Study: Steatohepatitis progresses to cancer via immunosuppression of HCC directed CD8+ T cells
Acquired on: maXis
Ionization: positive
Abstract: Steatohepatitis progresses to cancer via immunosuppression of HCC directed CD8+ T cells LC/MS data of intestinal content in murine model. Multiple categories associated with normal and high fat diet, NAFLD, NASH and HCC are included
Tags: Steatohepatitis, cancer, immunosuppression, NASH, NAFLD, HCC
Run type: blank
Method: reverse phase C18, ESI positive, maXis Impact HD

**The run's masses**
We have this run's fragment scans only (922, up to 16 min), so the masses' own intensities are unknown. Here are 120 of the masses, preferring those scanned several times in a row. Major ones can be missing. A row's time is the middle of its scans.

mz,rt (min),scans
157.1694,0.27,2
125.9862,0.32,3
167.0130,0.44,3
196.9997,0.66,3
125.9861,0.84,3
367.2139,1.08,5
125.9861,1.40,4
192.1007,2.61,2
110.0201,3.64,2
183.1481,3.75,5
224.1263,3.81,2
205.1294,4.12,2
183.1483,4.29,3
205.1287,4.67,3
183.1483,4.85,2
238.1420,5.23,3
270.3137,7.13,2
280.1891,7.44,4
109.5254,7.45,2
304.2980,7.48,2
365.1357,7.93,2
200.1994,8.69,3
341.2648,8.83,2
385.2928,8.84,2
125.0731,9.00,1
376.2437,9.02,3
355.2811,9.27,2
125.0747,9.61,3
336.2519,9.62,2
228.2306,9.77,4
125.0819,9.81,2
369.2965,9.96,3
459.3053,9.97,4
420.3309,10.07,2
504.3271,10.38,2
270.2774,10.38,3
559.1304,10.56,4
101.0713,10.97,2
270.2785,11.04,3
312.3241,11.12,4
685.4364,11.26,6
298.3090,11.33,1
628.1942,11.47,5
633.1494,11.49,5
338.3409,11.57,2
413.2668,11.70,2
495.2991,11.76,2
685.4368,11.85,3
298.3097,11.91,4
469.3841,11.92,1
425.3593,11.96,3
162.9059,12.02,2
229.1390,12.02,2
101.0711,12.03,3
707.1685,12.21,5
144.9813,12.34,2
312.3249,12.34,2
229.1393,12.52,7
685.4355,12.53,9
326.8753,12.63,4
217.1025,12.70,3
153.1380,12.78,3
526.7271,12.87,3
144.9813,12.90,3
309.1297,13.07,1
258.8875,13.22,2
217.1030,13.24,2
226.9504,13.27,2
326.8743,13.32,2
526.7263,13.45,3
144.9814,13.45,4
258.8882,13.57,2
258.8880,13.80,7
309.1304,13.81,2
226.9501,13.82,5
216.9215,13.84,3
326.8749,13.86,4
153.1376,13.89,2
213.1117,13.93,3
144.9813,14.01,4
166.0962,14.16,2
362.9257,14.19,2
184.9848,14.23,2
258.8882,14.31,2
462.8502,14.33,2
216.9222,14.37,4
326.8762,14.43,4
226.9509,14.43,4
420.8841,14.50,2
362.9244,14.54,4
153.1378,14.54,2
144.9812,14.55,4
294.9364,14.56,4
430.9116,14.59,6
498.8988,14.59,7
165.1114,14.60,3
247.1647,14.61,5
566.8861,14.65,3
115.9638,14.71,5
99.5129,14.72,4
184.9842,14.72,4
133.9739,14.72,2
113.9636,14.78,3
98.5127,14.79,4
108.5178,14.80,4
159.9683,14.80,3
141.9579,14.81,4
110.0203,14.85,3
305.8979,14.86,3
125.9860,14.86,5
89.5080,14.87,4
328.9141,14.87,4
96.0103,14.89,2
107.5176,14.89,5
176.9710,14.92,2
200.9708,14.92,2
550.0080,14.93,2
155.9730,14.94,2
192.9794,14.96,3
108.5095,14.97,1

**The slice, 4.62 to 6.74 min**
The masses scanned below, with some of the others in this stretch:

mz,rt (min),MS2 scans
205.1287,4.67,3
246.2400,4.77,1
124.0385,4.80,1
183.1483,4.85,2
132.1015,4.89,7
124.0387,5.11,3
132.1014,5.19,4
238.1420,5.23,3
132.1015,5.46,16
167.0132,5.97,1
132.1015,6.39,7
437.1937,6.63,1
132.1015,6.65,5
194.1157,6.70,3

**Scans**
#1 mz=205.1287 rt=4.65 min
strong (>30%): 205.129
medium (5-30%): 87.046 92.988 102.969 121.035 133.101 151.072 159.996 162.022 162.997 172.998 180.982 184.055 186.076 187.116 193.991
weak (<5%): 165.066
Ion formula probably C10H18N2NaO+. Another ion of the same compound would help confirm this.

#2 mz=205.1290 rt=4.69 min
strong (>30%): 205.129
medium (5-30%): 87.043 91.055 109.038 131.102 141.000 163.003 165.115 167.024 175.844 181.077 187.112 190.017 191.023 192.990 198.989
Ion formula probably C10H18N2NaO+. Another ion of the same compound would help confirm this.

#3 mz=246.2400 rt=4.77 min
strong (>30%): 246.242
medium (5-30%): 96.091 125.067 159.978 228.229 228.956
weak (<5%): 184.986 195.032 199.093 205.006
Ion formula probably C14H32NO2+. This scan alone may not settle the call.

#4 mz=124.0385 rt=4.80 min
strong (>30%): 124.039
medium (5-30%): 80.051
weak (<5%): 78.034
The ion is C6H6NO2+. This scan alone may not settle the call.

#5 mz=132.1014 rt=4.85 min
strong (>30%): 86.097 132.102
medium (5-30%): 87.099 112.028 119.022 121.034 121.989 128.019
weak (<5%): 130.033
C6H14NO2+; most likely C6H13NO2 as [M+H]+. No structure assigned. Class: Carboxylic acids and derivatives. This scan alone may not settle the call.
Chance of each structure for C6H13NO2 [M+H]+:
  Leucine, CC(C)CC(N)C(=O)O: 31%
  other: 69%
Peaks:
  86.097 = C5H12N+
  132.102 = C6H14NO2+ precursor

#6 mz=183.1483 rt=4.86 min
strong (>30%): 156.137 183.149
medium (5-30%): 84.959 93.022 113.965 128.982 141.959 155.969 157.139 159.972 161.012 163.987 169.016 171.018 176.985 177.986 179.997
C10H19N2O+; most likely C10H18N2O as [M+H]+. No structure assigned. This scan alone may not settle the call.
Peaks:
  156.137 = C9H18NO+
  183.149 = C10H19N2O+ precursor

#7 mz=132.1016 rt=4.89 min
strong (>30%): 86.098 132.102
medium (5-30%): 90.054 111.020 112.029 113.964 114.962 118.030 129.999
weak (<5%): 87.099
The ion is C6H14NO2+. This scan alone may not settle the call.

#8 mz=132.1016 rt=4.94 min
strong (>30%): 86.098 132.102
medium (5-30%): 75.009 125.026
The ion is C6H14NO2+.

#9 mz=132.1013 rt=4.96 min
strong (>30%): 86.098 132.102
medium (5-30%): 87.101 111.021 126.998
[M+H]+ of C6H13NO2; a weak lead is Leucine, CC(C)CC(N)C(=O)O or something close to it. Class: Carboxylic acids and derivatives.
Peaks:
  86.098 = C5H12N+
  132.102 = C6H14NO2+ precursor

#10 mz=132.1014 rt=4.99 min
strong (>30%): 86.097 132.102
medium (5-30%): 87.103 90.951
[M+H]+ of C6H13NO2; a weak lead is Leucine, CC(C)CC(N)C(=O)O or something close to it. Class: Carboxylic acids and derivatives.
Peaks:
  86.097 = C5H12N+
  132.102 = C6H14NO2+ precursor

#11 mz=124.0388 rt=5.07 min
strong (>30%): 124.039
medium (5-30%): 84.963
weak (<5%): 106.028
The ion is C6H6NO2+. This scan alone may not settle the call.

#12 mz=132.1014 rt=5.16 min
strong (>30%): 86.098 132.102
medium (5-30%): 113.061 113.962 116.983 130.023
Ion formula probably C6H14NO2+.

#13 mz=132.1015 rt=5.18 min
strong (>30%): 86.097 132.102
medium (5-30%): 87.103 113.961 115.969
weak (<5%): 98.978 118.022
[M+H]+ of C6H13NO2; a weak lead is Leucine, CC(C)CC(N)C(=O)O or something close to it. Class: Carboxylic acids and derivatives.
Peaks:
  86.097 = C5H12N+
  132.102 = C6H14NO2+ precursor

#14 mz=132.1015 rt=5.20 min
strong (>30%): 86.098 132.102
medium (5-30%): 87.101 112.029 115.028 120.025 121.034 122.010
The ion is C6H14NO2+. This scan alone may not settle the call.

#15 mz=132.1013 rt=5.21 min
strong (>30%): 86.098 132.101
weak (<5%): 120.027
[M+H]+ of C6H13NO2; a weak lead is Leucine, CC(C)CC(N)C(=O)O or something close to it. Class: Carboxylic acids and derivatives.
Peaks:
  86.098 = C5H12N+
  132.101 = C6H14NO2+ precursor

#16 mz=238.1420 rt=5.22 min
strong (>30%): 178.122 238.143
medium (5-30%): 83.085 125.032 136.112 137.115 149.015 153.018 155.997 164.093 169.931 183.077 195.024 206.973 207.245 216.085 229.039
Mass differences fit C2H4O2 to 178.122. Fragments with one fitting formula: 83.085 C6H11+.

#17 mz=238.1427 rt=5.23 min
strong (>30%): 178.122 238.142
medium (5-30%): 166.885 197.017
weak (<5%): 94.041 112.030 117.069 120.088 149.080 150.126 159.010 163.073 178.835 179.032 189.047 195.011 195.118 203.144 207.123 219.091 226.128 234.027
Ranked ion formulas (unconfirmed): C13H20NO3+ 0.15. Mass differences fit C2H4O2 to 178.122.

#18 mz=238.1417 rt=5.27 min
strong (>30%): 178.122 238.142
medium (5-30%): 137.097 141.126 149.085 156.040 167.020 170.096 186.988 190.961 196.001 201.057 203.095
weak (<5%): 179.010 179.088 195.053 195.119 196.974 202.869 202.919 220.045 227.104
Ranked ion formulas (unconfirmed): C13H20NO3+ 0.10. Mass differences fit C2H4O2 to 178.122.

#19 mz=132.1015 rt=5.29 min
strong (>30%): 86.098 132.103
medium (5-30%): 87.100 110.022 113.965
[M+H]+ of C6H13NO2; a weak lead is Leucine, CC(C)CC(N)C(=O)O or something close to it. Class: Carboxylic acids and derivatives.
Peaks:
  86.098 = C5H12N+
  132.103 = C6H14NO2+ precursor

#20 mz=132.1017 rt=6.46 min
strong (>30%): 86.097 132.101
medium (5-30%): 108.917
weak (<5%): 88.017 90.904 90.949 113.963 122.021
[M+H]+ of C6H13NO2; a weak lead is Leucine, CC(C)CC(N)C(=O)O or something close to it. Class: Carboxylic acids and derivatives. This scan alone may not settle the call.
Peaks:
  86.097 = C5H12N+
  132.101 = C6H14NO2+ precursor

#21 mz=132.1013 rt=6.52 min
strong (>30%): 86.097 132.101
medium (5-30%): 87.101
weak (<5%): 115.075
C6H14NO2+; most likely C6H13NO2 as [M+H]+. No structure assigned.
Chance of each structure for C6H13NO2 [M+H]+:
  Isoleucine, CCC(C)C(N)C(=O)O: 26%
  Leucine, CC(C)CC(N)C(=O)O: 5%
  (2-amino-3-methylbutan-2-yl) formate, CC(C)C(C)(N)OC=O: 4%
  other: 65%
Peaks:
  86.097 = C5H12N+
  132.101 = C6H14NO2+ precursor

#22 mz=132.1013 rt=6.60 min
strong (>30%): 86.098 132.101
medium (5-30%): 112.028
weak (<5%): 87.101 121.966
Likely Leucine, CC(C)CC(N)C(=O)O or a close isomer (C6H13NO2, [M+H]+). Class: Carboxylic acids and derivatives.
Peaks:
  86.098 = C5H12N+
  132.101 = C6H14NO2+ precursor

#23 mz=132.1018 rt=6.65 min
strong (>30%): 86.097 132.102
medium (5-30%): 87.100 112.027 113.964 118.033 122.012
[M+H]+ of C6H13NO2; a weak lead is Leucine, CC(C)CC(N)C(=O)O or something close to it. Class: Carboxylic acids and derivatives.
Peaks:
  86.097 = C5H12N+
  132.102 = C6H14NO2+ precursor

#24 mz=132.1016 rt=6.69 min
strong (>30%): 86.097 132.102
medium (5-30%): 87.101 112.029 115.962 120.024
[M+H]+ of C6H13NO2; a weak lead is Leucine, CC(C)CC(N)C(=O)O or something close to it. Class: Carboxylic acids and derivatives.
Peaks:
  86.097 = C5H12N+
  132.102 = C6H14NO2+ precursor

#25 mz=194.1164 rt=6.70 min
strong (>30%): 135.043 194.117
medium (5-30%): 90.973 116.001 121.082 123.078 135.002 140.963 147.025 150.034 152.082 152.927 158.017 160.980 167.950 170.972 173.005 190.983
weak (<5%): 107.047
Ion formula probably C11H16NO2+. This scan alone may not settle the call.

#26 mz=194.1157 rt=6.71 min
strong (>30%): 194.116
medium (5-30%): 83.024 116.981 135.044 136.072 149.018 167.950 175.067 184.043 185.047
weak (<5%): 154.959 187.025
Ion formula probably C11H16NO2+. This scan alone may not settle the call.

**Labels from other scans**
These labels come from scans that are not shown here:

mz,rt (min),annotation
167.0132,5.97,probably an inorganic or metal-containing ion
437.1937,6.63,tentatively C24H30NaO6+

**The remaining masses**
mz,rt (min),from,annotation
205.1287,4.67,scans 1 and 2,tentatively C10H18N2NaO+
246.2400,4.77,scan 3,tentatively C14H32NO2+
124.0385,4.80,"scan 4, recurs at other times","probably C6H6NO2+ (perhaps background, or a peak's tail)"
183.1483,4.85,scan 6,probably C10H18N2O [M+H]+
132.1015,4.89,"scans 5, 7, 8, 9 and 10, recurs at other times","tentatively Leucine or an isomer, C6H13NO2 [M+H]+ (perhaps background, or a peak's tail)"
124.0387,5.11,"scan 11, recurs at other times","probably C6H6NO2+ (perhaps background, or a peak's tail)"
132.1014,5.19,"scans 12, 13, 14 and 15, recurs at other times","tentatively Leucine or an isomer, C6H13NO2 [M+H]+ (perhaps background, or a peak's tail)"
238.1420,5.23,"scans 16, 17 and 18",no label
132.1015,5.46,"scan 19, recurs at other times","tentatively Leucine or an isomer, C6H13NO2 [M+H]+ (perhaps background, or a peak's tail)"
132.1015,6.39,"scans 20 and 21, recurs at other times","tentatively Leucine or an isomer, C6H13NO2 [M+H]+ (perhaps background, or a peak's tail)"
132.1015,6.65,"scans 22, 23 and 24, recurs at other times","likely Leucine or an isomer, C6H13NO2 [M+H]+ (perhaps background, or a peak's tail)"
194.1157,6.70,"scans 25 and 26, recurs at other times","tentatively C11H16NO2+ (perhaps background, or a peak's tail)"